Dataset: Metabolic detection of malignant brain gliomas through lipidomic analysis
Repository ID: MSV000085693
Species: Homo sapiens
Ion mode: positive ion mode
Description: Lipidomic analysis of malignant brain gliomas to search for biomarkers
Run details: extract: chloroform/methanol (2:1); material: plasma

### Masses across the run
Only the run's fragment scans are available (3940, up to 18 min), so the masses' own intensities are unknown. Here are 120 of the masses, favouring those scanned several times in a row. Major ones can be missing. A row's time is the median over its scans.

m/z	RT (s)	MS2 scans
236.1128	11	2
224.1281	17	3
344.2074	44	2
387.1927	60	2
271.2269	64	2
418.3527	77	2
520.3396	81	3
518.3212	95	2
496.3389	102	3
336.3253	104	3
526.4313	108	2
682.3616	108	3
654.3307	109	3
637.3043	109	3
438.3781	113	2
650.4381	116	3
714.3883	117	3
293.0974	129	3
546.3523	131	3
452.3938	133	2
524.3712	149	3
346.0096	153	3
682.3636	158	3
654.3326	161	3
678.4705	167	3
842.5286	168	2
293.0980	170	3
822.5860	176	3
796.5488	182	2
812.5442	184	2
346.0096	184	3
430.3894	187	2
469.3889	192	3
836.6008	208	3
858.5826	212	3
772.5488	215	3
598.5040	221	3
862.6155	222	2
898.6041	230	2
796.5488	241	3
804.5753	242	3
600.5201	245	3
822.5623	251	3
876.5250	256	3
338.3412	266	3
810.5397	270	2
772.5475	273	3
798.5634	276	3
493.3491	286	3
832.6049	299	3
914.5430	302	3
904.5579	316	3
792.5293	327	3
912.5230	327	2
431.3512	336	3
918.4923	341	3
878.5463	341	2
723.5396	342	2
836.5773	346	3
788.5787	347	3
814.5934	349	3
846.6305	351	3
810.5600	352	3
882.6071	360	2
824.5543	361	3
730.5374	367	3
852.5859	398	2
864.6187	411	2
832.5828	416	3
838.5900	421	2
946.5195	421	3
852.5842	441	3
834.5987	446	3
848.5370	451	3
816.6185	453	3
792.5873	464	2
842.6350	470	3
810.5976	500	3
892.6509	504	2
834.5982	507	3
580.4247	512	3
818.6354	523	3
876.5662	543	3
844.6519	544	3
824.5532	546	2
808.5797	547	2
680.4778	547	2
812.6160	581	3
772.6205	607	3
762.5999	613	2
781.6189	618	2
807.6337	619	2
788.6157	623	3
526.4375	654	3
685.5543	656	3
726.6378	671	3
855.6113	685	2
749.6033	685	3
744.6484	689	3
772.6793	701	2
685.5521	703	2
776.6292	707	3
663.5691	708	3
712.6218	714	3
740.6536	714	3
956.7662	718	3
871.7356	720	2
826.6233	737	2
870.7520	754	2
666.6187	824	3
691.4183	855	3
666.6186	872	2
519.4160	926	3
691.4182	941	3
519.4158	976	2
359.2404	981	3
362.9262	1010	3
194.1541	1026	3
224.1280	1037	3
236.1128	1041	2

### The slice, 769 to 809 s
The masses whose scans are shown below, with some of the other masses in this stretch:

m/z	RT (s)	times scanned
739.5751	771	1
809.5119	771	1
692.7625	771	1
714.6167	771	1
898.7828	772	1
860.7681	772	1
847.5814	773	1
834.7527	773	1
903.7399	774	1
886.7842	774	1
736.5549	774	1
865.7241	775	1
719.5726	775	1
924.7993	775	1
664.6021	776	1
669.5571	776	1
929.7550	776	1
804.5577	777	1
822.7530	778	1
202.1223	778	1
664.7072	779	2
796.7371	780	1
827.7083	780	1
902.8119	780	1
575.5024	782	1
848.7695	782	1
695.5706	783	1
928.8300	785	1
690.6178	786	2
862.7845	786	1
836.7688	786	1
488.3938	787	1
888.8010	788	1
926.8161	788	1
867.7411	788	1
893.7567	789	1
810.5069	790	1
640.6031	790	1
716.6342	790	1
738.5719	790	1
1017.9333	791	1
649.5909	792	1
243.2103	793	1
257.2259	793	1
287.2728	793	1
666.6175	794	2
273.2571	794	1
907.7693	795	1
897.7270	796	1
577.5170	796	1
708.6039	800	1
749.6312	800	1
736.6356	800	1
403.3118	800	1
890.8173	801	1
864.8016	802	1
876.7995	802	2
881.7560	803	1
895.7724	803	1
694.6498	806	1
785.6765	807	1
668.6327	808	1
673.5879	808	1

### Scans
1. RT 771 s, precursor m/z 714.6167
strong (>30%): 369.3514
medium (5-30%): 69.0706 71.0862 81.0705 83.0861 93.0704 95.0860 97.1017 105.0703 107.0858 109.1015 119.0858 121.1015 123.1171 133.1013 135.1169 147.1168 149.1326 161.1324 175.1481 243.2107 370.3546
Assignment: Lipid: CE 22:6 (C49H76O2, [M+NH4]+).
Peak formulas, by exact mass:
  369.3514 C27H45+
  243.2107 C18H27+
  175.1481 C13H19+
  161.1324 C12H17+
  149.1326 C11H17+
  147.1168 C11H15+
  135.1169 C10H15+
  133.1013 C10H13+
  123.1171 C9H15+
  121.1015 C9H13+
  119.0858 C9H11+
  109.1015 C8H13+
  107.0858 C8H11+
  105.0703 C8H9+
  97.1017 C7H13+
  95.0860 C7H11+
  93.0704 C7H9+
  83.0861 C6H11+
  81.0705 C6H9+
  71.0862 C5H11+
  69.0706 C5H9+

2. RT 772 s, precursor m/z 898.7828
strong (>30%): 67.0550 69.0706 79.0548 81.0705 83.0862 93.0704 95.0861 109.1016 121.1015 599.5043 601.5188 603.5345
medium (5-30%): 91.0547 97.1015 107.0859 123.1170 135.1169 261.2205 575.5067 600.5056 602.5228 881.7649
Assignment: Level 3: TG 54:5 | C57H100O6 | [M+NH4]+.
Peak formulas, by exact mass:
  881.7649 C57H101O6+ (loss of NH3)
  603.5345 C39H71O4+
  601.5188 C39H69O4+
  599.5043 C39H67O4+
  575.5067 C37H67O4+
  261.2205 C18H29O+
  135.1169 C10H15+
  123.1170 C9H15+
  121.1015 C9H13+
  109.1016 C8H13+
  107.0859 C8H11+
  97.1015 C7H13+
  95.0861 C7H11+
  93.0704 C7H9+
  91.0547 C7H7+
  83.0862 C6H11+
  81.0705 C6H9+
  79.0548 C6H7+
  69.0706 C5H9+
  67.0550 C5H7+

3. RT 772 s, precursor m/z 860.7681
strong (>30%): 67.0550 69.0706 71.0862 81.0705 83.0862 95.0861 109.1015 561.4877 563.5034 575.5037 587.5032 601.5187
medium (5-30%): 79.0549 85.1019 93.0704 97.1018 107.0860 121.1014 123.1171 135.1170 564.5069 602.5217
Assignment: Lipid: TG 51:3 (C54H98O6, [M+NH4]+). Sum composition; the individual chains are not resolved.
Peak formulas, by exact mass:
  601.5187 C39H69O4+
  587.5032 C38H67O4+
  575.5037 C37H67O4+
  563.5034 C36H67O4+
  561.4877 C36H65O4+
  135.1170 C10H15+
  123.1171 C9H15+
  121.1014 C9H13+
  109.1015 C8H13+
  107.0860 C8H11+
  97.1018 C7H13+
  95.0861 C7H11+
  93.0704 C7H9+
  85.1019 C6H13+
  83.0862 C6H11+
  81.0705 C6H9+
  79.0549 C6H7+
  71.0862 C5H11+
  69.0706 C5H9+
  67.0550 C5H7+

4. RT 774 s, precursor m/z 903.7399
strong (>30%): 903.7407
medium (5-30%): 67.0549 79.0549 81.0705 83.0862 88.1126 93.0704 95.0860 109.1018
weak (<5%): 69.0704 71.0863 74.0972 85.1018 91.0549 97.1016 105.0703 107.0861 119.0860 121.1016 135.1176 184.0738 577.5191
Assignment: Comes out with scan 2, and together they fit one molecule, C57H100O6, as [M+NH4]+ there and [M+Na]+ here. That would make the ion C57H100NaO6+.
Peak formulas, by exact mass:
  903.7407 precursor
  135.1176 C10H15+
  121.1016 C9H13+
  119.0860 C9H11+
  109.1018 C8H13+
  107.0861 C8H11+
  105.0703 C8H9+
  97.1016 C7H13+
  95.0860 C7H11+
  93.0704 C7H9+
  91.0549 C7H7+
  85.1018 C6H13+
  83.0862 C6H11+
  81.0705 C6H9+
  79.0549 C6H7+
  71.0863 C5H11+
  69.0704 C5H9+
  67.0549 C5H7+

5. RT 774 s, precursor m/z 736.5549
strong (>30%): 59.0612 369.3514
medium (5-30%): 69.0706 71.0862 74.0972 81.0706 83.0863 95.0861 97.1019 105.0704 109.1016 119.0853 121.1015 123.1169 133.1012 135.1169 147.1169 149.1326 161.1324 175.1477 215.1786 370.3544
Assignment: By mass alone: 161.1324 C12H17+, 149.1326 C11H17+, 147.1169 C11H15+, 135.1169 C10H15+, 133.1012 C10H13+, 123.1169 C9H15+, 121.1015 C9H13+, 119.0853 C9H11+, 109.1016 C8H13+, 105.0704 C8H9+, 97.1019 C7H13+, 95.0861 C7H11+, 83.0863 C6H11+, 81.0706 C6H9+, 74.0972 C4H12N+, 71.0862 C5H11+, 69.0706 C5H9+, 59.0612 C2H7N2+. No confident formula. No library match.

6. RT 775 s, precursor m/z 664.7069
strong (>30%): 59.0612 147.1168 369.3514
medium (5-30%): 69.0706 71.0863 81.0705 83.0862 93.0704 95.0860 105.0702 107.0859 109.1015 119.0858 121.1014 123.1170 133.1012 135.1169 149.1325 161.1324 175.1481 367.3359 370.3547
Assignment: By mass alone: 161.1324 C12H17+, 149.1325 C11H17+, 147.1168 C11H15+, 135.1169 C10H15+, 133.1012 C10H13+, 123.1170 C9H15+, 121.1014 C9H13+, 119.0858 C9H11+, 109.1015 C8H13+, 107.0859 C8H11+, 105.0702 C8H9+, 95.0860 C7H11+, 93.0704 C7H9+, 83.0862 C6H11+, 81.0705 C6H9+, 71.0863 C5H11+, 69.0706 C5H9+, 59.0612 C2H7N2+. No confident formula. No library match.

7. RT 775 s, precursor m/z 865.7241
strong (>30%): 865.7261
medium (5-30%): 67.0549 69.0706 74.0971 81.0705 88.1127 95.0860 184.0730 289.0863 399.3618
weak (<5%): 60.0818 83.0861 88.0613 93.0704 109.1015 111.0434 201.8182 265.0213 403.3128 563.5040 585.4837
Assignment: Appears at about the same time as scan 3, and the two masses fit one molecule, C54H98O6, as [M+NH4]+ there and [M+Na]+ here. The ion is then C54H98NaO6+.

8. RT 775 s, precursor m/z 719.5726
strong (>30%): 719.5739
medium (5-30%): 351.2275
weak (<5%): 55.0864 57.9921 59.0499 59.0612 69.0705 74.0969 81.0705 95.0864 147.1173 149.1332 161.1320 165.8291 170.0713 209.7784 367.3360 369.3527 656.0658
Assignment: Elutes with scan 1, and together they fit one molecule, C49H76O2, as [M+NH4]+ there and [M+Na]+ here. The ion is then C49H76NaO2+.

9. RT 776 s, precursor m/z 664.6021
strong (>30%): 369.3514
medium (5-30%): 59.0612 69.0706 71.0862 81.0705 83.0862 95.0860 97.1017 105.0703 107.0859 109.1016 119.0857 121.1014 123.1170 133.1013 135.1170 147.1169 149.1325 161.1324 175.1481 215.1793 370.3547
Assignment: cholesteryl ester; CE 18:3; C45H74O2; [M+NH4]+. The chain is known only by its carbons and double bonds.
Peak formulas, by exact mass:
  369.3514 C27H45+
  215.1793 C16H23+
  175.1481 C13H19+
  161.1324 C12H17+
  149.1325 C11H17+
  147.1169 C11H15+
  135.1170 C10H15+
  133.1013 C10H13+
  123.1170 C9H15+
  121.1014 C9H13+
  119.0857 C9H11+
  109.1016 C8H13+
  107.0859 C8H11+
  105.0703 C8H9+
  97.1017 C7H13+
  95.0860 C7H11+
  83.0862 C6H11+
  81.0705 C6H9+
  71.0862 C5H11+
  69.0706 C5H9+

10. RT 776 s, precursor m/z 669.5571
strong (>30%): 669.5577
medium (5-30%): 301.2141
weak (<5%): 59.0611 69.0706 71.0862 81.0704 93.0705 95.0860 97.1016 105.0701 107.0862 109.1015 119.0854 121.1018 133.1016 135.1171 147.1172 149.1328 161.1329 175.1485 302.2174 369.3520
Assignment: Appears at about the same time as scan 9, and the two masses fit one molecule, C45H74O2, as [M+NH4]+ there and [M+Na]+ here. A weak lead: CE 18:3, C45H74O2, [M+Na]+. (p = 0.54).
Peak formulas, by exact mass:
  669.5577 precursor
  301.2141 C18H30NaO2+
  175.1485 C13H19+
  161.1329 C12H17+
  149.1328 C11H17+
  147.1172 C11H15+
  135.1171 C10H15+
  133.1016 C10H13+
  121.1018 C9H13+
  119.0854 C9H11+
  109.1015 C8H13+
  107.0862 C8H11+
  105.0701 C8H9+
  97.1016 C7H13+
  95.0860 C7H11+
  93.0705 C7H9+
  81.0704 C6H9+
  71.0862 C5H11+
  69.0706 C5H9+

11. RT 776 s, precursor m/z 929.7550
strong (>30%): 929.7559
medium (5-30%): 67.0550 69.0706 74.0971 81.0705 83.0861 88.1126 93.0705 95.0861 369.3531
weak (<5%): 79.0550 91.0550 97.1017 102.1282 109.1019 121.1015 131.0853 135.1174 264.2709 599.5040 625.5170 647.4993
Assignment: Ion formula C59H102NaO6+; adduct and structure open. (p = 0.90). Likely class: Glycerolipids.
Peak formulas, by exact mass:
  929.7559 precursor
  647.4993 C41H68NaO4+
  369.3531 C27H45+
  135.1174 C10H15+
  131.0853 C10H11+
  121.1015 C9H13+
  109.1019 C8H13+
  97.1017 C7H13+
  95.0861 C7H11+
  93.0705 C7H9+
  91.0550 C7H7+
  83.0861 C6H11+
  81.0705 C6H9+
  79.0550 C6H7+
  69.0706 C5H9+
  67.0550 C5H7+

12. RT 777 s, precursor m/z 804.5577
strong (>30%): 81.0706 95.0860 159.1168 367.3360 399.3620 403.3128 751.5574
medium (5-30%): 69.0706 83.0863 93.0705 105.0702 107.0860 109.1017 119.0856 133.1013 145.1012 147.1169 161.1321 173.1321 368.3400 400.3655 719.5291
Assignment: By mass alone: 159.1168 C12H15+, 147.1169 C11H15+, 145.1012 C11H13+, 133.1013 C10H13+, 119.0856 C9H11+, 109.1017 C8H13+, 107.0860 C8H11+, 105.0702 C8H9+, 95.0860 C7H11+, 93.0705 C7H9+, 83.0863 C6H11+, 81.0706 C6H9+, 69.0706 C5H9+. No confident formula. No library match.

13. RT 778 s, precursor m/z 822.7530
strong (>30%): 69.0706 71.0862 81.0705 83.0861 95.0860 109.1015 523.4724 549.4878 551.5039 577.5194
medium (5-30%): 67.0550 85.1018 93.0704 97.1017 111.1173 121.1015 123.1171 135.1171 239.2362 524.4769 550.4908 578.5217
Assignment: triacylglycerol; TG 48:1; C51H96O6; [M+NH4]+.
Peak formulas, by exact mass:
  577.5194 C37H69O4+
  551.5039 C35H67O4+
  549.4878 C35H65O4+
  523.4724 C33H63O4+
  239.2362 C16H31O+
  135.1171 C10H15+
  123.1171 C9H15+
  121.1015 C9H13+
  111.1173 C8H15+
  109.1015 C8H13+
  97.1017 C7H13+
  95.0860 C7H11+
  93.0704 C7H9+
  85.1018 C6H13+
  83.0861 C6H11+
  81.0705 C6H9+
  71.0862 C5H11+
  69.0706 C5H9+
  67.0550 C5H7+

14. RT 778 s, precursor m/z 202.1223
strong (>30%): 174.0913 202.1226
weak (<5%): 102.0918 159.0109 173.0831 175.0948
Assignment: Tentatively 6-ethoxy-2,4-dimethylquinoline, CCOc1ccc2nc(C)cc(C)c2c1 (C13H15NO, [M+H]+). (p = 0.66).
Structure candidates for C13H15NO [M+H]+, most likely first:
  6-ethoxy-2,4-dimethylquinoline, CCOc1ccc2nc(C)cc(C)c2c1: 0.66
  other: 0.34
Peak formulas, by exact mass:
  202.1226 precursor
  174.0913 C11H12NO+ (loss of C2H4)

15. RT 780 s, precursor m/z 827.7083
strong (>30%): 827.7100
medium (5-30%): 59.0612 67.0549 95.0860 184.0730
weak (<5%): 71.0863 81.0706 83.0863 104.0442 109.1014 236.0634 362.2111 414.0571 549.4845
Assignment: Elutes with scan 13, and together they fit one molecule, C51H96O6, as [M+NH4]+ there and [M+Na]+ here. Going by this scan only: By mass alone: 109.1014 C8H13+, 95.0860 C7H11+, 83.0863 C6H11+, 81.0706 C6H9+, 71.0863 C5H11+, 67.0549 C5H7+, 59.0612 C2H7N2+. No confident formula. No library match.

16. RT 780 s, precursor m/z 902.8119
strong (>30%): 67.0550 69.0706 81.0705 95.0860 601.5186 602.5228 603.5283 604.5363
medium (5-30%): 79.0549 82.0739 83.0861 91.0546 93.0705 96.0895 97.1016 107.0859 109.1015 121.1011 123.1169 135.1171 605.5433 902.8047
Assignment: Ion formula C57H108NO6+; adduct and structure open. (p = 1.00). Likely class: Glycerolipids.
Peak formulas, by exact mass:
  605.5433 C38H71NO4+•
  604.5363 C38H70NO4+
  603.5283 C38H69NO4+•
  601.5186 C39H69O4+
  135.1171 C10H15+
  123.1169 C9H15+
  121.1011 C9H13+
  109.1015 C8H13+
  107.0859 C8H11+
  97.1016 C7H13+
  95.0860 C7H11+
  93.0705 C7H9+
  91.0546 C7H7+
  83.0861 C6H11+
  81.0705 C6H9+
  79.0549 C6H7+
  69.0706 C5H9+
  67.0550 C5H7+

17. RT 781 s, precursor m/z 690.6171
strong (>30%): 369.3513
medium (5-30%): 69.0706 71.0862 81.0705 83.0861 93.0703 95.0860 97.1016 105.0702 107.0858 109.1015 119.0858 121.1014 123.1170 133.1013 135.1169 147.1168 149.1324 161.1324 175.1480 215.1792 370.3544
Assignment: [M+NH4]+ of CE 20:4, C47H76O2 (rule-based lipid annotation). The chain is known only by its carbons and double bonds.
Peak formulas, by exact mass:
  369.3513 C27H45+
  215.1792 C16H23+
  175.1480 C13H19+
  161.1324 C12H17+
  149.1324 C11H17+
  147.1168 C11H15+
  135.1169 C10H15+
  133.1013 C10H13+
  123.1170 C9H15+
  121.1014 C9H13+
  119.0858 C9H11+
  109.1015 C8H13+
  107.0858 C8H11+
  105.0702 C8H9+
  97.1016 C7H13+
  95.0860 C7H11+
  93.0703 C7H9+
  83.0861 C6H11+
  81.0705 C6H9+
  71.0862 C5H11+
  69.0706 C5H9+

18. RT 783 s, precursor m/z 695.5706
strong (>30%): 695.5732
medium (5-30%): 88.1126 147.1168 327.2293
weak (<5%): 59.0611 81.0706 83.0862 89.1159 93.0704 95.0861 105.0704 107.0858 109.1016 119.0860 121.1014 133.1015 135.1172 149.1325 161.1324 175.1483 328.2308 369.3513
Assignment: Appears at about the same time as scan 17, and the two masses fit one molecule, C47H76O2, as [M+NH4]+ there and [M+Na]+ here. The ion is then C47H76NaO2+.
Peak formulas, by exact mass:
  695.5732 precursor
  327.2293 C20H32NaO2+
  175.1483 C13H19+
  161.1324 C12H17+
  149.1325 C11H17+
  147.1168 C11H15+
  135.1172 C10H15+
  133.1015 C10H13+
  121.1014 C9H13+
  119.0860 C9H11+
  109.1016 C8H13+
  107.0858 C8H11+
  105.0704 C8H9+
  95.0861 C7H11+
  93.0704 C7H9+
  83.0862 C6H11+
  81.0706 C6H9+

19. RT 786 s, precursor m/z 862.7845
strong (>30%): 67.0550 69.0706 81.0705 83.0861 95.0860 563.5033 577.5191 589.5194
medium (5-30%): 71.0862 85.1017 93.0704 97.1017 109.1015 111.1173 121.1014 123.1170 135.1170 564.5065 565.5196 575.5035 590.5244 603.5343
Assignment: Level 3: TG 51:2 | C54H100O6 | [M+NH4]+.
Peak formulas, by exact mass:
  603.5343 C39H71O4+
  589.5194 C38H69O4+
  577.5191 C37H69O4+
  575.5035 C37H67O4+
  565.5196 C36H69O4+
  563.5033 C36H67O4+
  135.1170 C10H15+
  123.1170 C9H15+
  121.1014 C9H13+
  111.1173 C8H15+
  109.1015 C8H13+
  97.1017 C7H13+
  95.0860 C7H11+
  93.0704 C7H9+
  85.1017 C6H13+
  83.0861 C6H11+
  81.0705 C6H9+
  71.0862 C5H11+
  69.0706 C5H9+
  67.0550 C5H7+

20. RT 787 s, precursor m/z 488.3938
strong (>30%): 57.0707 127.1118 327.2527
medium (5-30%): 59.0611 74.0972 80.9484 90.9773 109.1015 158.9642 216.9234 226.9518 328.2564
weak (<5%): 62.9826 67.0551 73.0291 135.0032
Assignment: Best ion formula, uncertain: C27H54NO6+.
Peak formulas, by exact mass:
  327.2527 C19H35O4+
  127.1118 C8H15O+
  109.1015 C8H13+
  67.0551 C5H7+
  57.0707 C4H9+

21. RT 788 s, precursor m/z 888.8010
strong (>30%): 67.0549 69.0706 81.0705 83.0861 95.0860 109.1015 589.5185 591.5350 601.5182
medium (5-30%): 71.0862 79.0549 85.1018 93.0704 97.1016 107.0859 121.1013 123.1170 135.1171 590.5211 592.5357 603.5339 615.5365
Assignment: [M+NH4]+ of TG 53:3, C56H102O6 (rule-based lipid annotation). Only the total of carbons and double bonds is known.
Peak formulas, by exact mass:
  615.5365 C40H71O4+
  603.5339 C39H71O4+
  601.5182 C39H69O4+
  591.5350 C38H71O4+
  589.5185 C38H69O4+
  135.1171 C10H15+
  123.1170 C9H15+
  121.1013 C9H13+
  109.1015 C8H13+
  107.0859 C8H11+
  97.1016 C7H13+
  95.0860 C7H11+
  93.0704 C7H9+
  85.1018 C6H13+
  83.0861 C6H11+
  81.0705 C6H9+
  79.0549 C6H7+
  71.0862 C5H11+
  69.0706 C5H9+
  67.0549 C5H7+

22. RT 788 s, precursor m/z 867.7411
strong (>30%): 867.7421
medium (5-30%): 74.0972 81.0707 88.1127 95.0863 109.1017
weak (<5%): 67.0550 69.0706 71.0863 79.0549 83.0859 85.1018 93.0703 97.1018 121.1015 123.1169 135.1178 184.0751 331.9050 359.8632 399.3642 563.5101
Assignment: Appears at about the same time as scan 19, and together they fit one molecule, C54H100O6, as [M+NH4]+ there and [M+Na]+ here. That would make the ion C54H100NaO6+.
Peak formulas, by exact mass:
  867.7421 precursor
  399.3642 C28H47O+
  135.1178 C10H15+
  123.1169 C9H15+
  121.1015 C9H13+
  109.1017 C8H13+
  97.1018 C7H13+
  95.0863 C7H11+
  93.0703 C7H9+
  85.1018 C6H13+
  83.0859 C6H11+
  81.0707 C6H9+
  79.0549 C6H7+
  71.0863 C5H11+
  69.0706 C5H9+
  67.0550 C5H7+

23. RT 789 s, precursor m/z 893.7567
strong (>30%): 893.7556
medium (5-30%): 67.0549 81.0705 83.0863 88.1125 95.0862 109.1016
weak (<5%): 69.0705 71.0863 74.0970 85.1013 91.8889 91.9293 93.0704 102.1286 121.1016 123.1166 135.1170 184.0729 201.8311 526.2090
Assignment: Appears at about the same time as scan 21, and together they fit one molecule, C56H102O6, as [M+NH4]+ there and [M+Na]+ here. So this ion is probably C56H102NaO6+.
Peak formulas, by exact mass:
  893.7556 precursor
  135.1170 C10H15+
  123.1166 C9H15+
  121.1016 C9H13+
  109.1016 C8H13+
  95.0862 C7H11+
  93.0704 C7H9+
  85.1013 C6H13+
  83.0863 C6H11+
  81.0705 C6H9+
  71.0863 C5H11+
  69.0705 C5H9+
  67.0549 C5H7+

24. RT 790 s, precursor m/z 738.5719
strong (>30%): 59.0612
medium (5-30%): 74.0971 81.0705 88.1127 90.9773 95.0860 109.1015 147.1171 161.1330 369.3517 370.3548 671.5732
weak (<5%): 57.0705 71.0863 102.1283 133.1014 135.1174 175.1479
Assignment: By mass alone: 161.1330 C12H17+, 147.1171 C11H15+, 109.1015 C8H13+, 95.0860 C7H11+, 88.1127 C5H14N+, 81.0705 C6H9+, 74.0971 C4H12N+, 59.0612 C2H7N2+. No confident formula. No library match.

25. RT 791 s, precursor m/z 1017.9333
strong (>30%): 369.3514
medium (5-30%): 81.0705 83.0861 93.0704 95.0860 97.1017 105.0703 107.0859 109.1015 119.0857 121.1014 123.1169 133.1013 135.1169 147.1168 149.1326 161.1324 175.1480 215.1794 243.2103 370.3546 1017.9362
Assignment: By mass alone: 161.1324 C12H17+, 149.1326 C11H17+, 147.1168 C11H15+, 135.1169 C10H15+, 133.1013 C10H13+, 123.1169 C9H15+, 121.1014 C9H13+, 119.0857 C9H11+, 109.1015 C8H13+, 107.0859 C8H11+, 105.0703 C8H9+, 97.1017 C7H13+, 95.0860 C7H11+, 93.0704 C7H9+, 83.0861 C6H11+, 81.0705 C6H9+. No confident formula. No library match.

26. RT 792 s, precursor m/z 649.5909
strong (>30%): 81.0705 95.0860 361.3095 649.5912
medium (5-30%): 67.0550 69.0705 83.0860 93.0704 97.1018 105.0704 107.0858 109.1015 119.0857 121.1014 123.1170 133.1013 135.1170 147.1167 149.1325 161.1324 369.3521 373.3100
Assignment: A weak lead: CE 18:2, C45H76O2, [M+H]+. (p = 0.54).
Peak formulas, by exact mass:
  649.5912 precursor
  373.3100 C25H41O2+
  369.3521 C27H45+
  361.3095 C24H41O2+
  161.1324 C12H17+
  149.1325 C11H17+
  147.1167 C11H15+
  135.1170 C10H15+
  133.1013 C10H13+
  123.1170 C9H15+
  121.1014 C9H13+
  119.0857 C9H11+
  109.1015 C8H13+
  107.0858 C8H11+
  105.0704 C8H9+
  97.1018 C7H13+
  95.0860 C7H11+
  93.0704 C7H9+
  83.0860 C6H11+
  81.0705 C6H9+
  69.0705 C5H9+
  67.0550 C5H7+

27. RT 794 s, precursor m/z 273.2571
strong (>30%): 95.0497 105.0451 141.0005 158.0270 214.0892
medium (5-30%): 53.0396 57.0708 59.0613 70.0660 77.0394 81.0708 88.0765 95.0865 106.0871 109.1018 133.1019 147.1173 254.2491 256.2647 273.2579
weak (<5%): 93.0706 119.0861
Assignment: Ion formula C20H33+; adduct and structure open. A better scan would help confirm this. Much of the strong signal is not assigned to this ion.

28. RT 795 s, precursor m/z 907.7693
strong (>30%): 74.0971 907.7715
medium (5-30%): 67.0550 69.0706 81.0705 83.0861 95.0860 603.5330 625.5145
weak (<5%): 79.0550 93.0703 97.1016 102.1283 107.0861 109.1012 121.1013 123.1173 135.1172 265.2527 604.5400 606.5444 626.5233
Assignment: Ion formula C57H104NaO6+; adduct and structure open. (p = 0.98). Likely class: Glycerolipids.
Peak formulas, by exact mass:
  907.7715 precursor
  625.5145 C39H70NaO4+
  135.1172 C10H15+
  123.1173 C9H15+
  121.1013 C9H13+
  109.1012 C8H13+
  107.0861 C8H11+
  97.1016 C7H13+
  95.0860 C7H11+
  93.0703 C7H9+
  83.0861 C6H11+
  81.0705 C6H9+
  79.0550 C6H7+
  69.0706 C5H9+
  67.0550 C5H7+

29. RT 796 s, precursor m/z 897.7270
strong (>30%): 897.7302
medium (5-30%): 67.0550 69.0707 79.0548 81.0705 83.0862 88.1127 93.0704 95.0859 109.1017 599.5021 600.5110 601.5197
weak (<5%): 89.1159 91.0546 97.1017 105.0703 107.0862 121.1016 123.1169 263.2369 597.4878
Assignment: Best ion formula, uncertain: C55H102KO6+.
Peak formulas, by exact mass:
  897.7302 precursor
  601.5197 C39H69O4+
  600.5110 C39H68O4+•
  599.5021 C39H67O4+
  597.4878 C34H70KO5+
  263.2369 C18H31O+
  123.1169 C9H15+
  121.1016 C9H13+
  109.1017 C8H13+
  107.0862 C8H11+
  105.0703 C8H9+
  97.1017 C7H13+
  95.0859 C7H11+
  93.0704 C7H9+
  91.0546 C7H7+
  83.0862 C6H11+
  81.0705 C6H9+
  79.0548 C6H7+
  69.0707 C5H9+
  67.0550 C5H7+

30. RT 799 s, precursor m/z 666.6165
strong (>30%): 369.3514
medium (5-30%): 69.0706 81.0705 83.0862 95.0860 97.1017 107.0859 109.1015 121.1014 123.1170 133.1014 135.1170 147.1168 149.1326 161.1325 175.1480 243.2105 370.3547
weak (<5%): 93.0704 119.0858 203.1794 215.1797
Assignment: Comes out with scan 26, and together they fit one molecule, C45H76O2, as [M+H]+ there and [M+NH4]+ here. Level 3: CE 18:2 | C45H76O2 | [M+NH4]+. The chain is known only by its carbons and double bonds.
Peak formulas, by exact mass:
  369.3514 C27H45+
  243.2105 C18H27+
  215.1797 C16H23+
  203.1794 C15H23+
  175.1480 C13H19+
  161.1325 C12H17+
  149.1326 C11H17+
  147.1168 C11H15+
  135.1170 C10H15+
  133.1014 C10H13+
  123.1170 C9H15+
  121.1014 C9H13+
  119.0858 C9H11+
  109.1015 C8H13+
  107.0859 C8H11+
  97.1017 C7H13+
  95.0860 C7H11+
  93.0704 C7H9+
  83.0862 C6H11+
  81.0705 C6H9+
  69.0706 C5H9+

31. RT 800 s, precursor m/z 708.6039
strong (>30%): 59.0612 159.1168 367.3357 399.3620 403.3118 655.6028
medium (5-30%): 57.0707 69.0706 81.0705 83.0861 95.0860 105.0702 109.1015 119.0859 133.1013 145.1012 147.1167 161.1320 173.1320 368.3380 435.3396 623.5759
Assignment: Best ion formula, uncertain: C44H83ClNO3+. (p = 0.86).
Peak formulas, by exact mass:
  435.3396 C28H48ClO+
  367.3357 C27H43+
  173.1320 C13H17+
  161.1320 C12H17+
  159.1168 C12H15+
  147.1167 C11H15+
  145.1012 C11H13+
  133.1013 C10H13+
  119.0859 C9H11+
  109.1015 C8H13+
  105.0702 C8H9+
  95.0860 C7H11+
  83.0861 C6H11+
  81.0705 C6H9+
  69.0706 C5H9+
  57.0707 C4H9+

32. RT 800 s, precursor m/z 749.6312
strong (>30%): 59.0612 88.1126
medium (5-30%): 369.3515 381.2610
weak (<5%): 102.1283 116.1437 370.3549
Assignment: Best ion formula, uncertain: C46H86ClN2O3+. This ion alone may not settle the call. (p = 0.79).
Peak formulas, by exact mass:
  369.3515 C27H45+
  88.1126 C5H14N+
  59.0612 C2H7N2+

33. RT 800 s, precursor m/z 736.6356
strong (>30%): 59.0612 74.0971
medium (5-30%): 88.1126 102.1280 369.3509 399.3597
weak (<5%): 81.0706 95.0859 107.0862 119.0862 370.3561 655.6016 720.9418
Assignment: By mass alone: 102.1280 C6H16N+, 88.1126 C5H14N+, 74.0971 C4H12N+, 59.0612 C2H7N2+. No confident formula. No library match.

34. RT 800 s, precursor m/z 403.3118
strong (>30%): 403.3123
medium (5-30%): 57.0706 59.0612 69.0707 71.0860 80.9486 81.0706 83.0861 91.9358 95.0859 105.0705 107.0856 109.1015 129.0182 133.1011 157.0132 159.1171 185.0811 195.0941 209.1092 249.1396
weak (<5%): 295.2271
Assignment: By mass alone: 159.1171 C12H15+, 133.1011 C10H13+, 109.1015 C8H13+, 107.0856 C8H11+, 105.0705 C8H9+, 95.0859 C7H11+, 83.0861 C6H11+, 81.0706 C6H9+, 71.0860 C5H11+, 69.0707 C5H9+, 59.0612 C2H7N2+, 57.0706 C4H9+. No confident formula. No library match.

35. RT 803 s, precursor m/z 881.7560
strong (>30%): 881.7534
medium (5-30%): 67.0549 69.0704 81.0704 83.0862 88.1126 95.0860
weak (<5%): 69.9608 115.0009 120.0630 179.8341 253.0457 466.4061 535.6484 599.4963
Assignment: Likely formula C55H102O6 ([M+Na]+, ion C55H102NaO6+). (p = 0.85). Likely class: Glycerolipids. A better scan would help confirm this.
Peak formulas, by exact mass:
  881.7534 precursor
  115.0009 C2H4NaO4+
  95.0860 C7H11+
  83.0862 C6H11+
  81.0704 C6H9+
  69.0704 C5H9+
  67.0549 C5H7+

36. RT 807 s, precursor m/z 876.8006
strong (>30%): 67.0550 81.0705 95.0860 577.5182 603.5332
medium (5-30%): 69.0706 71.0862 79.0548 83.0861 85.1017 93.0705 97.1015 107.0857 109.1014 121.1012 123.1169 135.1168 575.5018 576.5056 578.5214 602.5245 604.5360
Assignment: Comes out with scan 35, and together they fit one molecule, C55H102O6, as [M+Na]+ there and [M+NH4]+ here. triacylglycerol; TG 52:2; C55H102O6; [M+NH4]+.
Peak formulas, by exact mass:
  603.5332 C39H71O4+
  577.5182 C37H69O4+
  575.5018 C37H67O4+
  135.1168 C10H15+
  123.1169 C9H15+
  121.1012 C9H13+
  109.1014 C8H13+
  107.0857 C8H11+
  97.1015 C7H13+
  95.0860 C7H11+
  93.0705 C7H9+
  85.1017 C6H13+
  83.0861 C6H11+
  81.0705 C6H9+
  79.0548 C6H7+
  71.0862 C5H11+
  69.0706 C5H9+
  67.0550 C5H7+

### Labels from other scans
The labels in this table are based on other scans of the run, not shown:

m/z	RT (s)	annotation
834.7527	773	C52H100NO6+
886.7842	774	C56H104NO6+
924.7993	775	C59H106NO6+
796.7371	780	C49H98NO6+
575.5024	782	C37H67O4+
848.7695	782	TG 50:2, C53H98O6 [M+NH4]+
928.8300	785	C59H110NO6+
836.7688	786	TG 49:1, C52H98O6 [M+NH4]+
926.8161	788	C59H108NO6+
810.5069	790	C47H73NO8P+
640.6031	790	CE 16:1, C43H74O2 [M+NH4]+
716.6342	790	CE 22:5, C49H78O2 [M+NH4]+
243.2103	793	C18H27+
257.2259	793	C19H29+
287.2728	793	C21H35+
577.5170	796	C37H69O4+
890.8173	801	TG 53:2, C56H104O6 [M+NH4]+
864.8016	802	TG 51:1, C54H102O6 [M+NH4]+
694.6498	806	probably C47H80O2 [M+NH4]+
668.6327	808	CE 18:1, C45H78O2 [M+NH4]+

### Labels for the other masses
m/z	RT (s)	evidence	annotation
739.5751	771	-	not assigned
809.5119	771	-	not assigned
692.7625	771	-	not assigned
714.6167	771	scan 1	CE 22:6, C49H76O2 [M+NH4]+
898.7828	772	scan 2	TG 54:5, C57H100O6 [M+NH4]+
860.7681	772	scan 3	TG 51:3, C54H98O6 [M+NH4]+
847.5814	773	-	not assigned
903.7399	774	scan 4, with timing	probably [M+Na]+ of the molecule that gives 898.7828 (TG 54:5)
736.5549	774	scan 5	not assigned
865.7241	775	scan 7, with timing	probably [M+Na]+ of the molecule that gives 860.7681 (TG 51:3)
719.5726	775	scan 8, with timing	probably [M+Na]+ of the molecule that gives 714.6167 (CE 22:6)
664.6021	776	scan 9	CE 18:3, C45H74O2 [M+NH4]+
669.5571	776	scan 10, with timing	probably [M+Na]+ of the molecule that gives 664.6021 (CE 18:3)
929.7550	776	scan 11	C59H102NaO6+
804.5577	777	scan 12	not assigned
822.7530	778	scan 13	TG 48:1, C51H96O6 [M+NH4]+
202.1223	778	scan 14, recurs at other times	tentatively 6-ethoxy-2,4-dimethylquinoline, C13H15NO [M+H]+ (perhaps background, or a peak's tail)
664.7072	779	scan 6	not assigned
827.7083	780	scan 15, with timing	probably [M+Na]+ of the molecule that gives 822.7530 (TG 48:1)
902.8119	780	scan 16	C57H108NO6+
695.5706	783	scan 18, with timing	probably [M+Na]+ of the molecule that gives 690.6178 (CE 20:4)
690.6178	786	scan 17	CE 20:4, C47H76O2 [M+NH4]+
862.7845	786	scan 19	TG 51:2, C54H100O6 [M+NH4]+
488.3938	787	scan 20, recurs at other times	tentatively C27H54NO6+ (perhaps background, or a peak's tail)
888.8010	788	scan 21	TG 53:3, C56H102O6 [M+NH4]+
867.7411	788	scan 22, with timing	probably [M+Na]+ of the molecule that gives 862.7845 (TG 51:2)
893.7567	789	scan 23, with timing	probably [M+Na]+ of the molecule that gives 888.8010 (TG 53:3)
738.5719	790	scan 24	not assigned
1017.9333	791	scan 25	not assigned
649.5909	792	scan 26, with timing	probably [M+H]+ of the molecule that gives 666.6175 (CE 18:2)
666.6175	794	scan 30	CE 18:2, C45H76O2 [M+NH4]+
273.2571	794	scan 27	probably C20H33+ (the spectrum may be mixed)
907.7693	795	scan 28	C57H104NaO6+
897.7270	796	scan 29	tentatively C55H102KO6+
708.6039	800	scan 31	tentatively C44H83ClNO3+
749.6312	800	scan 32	tentatively C46H86ClN2O3+
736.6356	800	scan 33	not assigned
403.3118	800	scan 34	not assigned
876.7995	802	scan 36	TG 52:2, C55H102O6 [M+NH4]+
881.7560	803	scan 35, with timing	probably [M+Na]+ of the molecule that gives 876.7995 (TG 52:2)
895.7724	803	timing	probably [M+Na]+ of the molecule that gives 890.8173 (TG 53:2)
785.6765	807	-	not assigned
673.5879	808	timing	probably [M+Na]+ of the molecule that gives 668.6327 (CE 18:1)

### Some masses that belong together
- At 771 s, 2 masses probably come from one molecule, CE 22:6 (C49H76O2): 714.6167 [M+NH4]+ and 719.5726 [M+Na]+.
- At 772 s, 2 masses probably come from one molecule, TG 54:5 (C57H100O6): 898.7828 [M+NH4]+ and 903.7399 [M+Na]+.
- At 772 s, 2 masses probably come from one molecule, TG 51:3 (C54H98O6): 860.7681 [M+NH4]+ and 865.7241 [M+Na]+.
- At 776 s, 2 masses probably come from one molecule, CE 18:3 (C45H74O2): 664.6021 [M+NH4]+ and 669.5571 [M+Na]+.
- At 778 s, 2 masses probably come from one molecule, TG 48:1 (C51H96O6): 822.7530 [M+NH4]+ and 827.7083 [M+Na]+.
- At 786 s, 2 masses probably come from one molecule, CE 20:4 (C47H76O2): 690.6178 [M+NH4]+ and 695.5706 [M+Na]+.
- At 786 s, 2 masses probably come from one molecule, TG 51:2 (C54H100O6): 862.7845 [M+NH4]+ and 867.7411 [M+Na]+.
- At 788 s, 2 masses probably come from one molecule, TG 53:3 (C56H102O6): 888.8010 [M+NH4]+ and 893.7567 [M+Na]+.
- At 794 s, 2 masses probably come from one molecule, CE 18:2 (C45H76O2): 666.6175 [M+NH4]+ and 649.5909 [M+H]+.
- At 801 s, 2 masses probably come from one molecule, TG 53:2 (C56H104O6): 890.8173 [M+NH4]+ and 895.7724 [M+Na]+.
- At 802 s, 2 masses probably come from one molecule, TG 52:2 (C55H102O6): 876.7995 [M+NH4]+ and 881.7560 [M+Na]+.
- At 808 s, 2 masses probably come from one molecule, CE 18:1 (C45H78O2): 668.6327 [M+NH4]+ and 673.5879 [M+Na]+.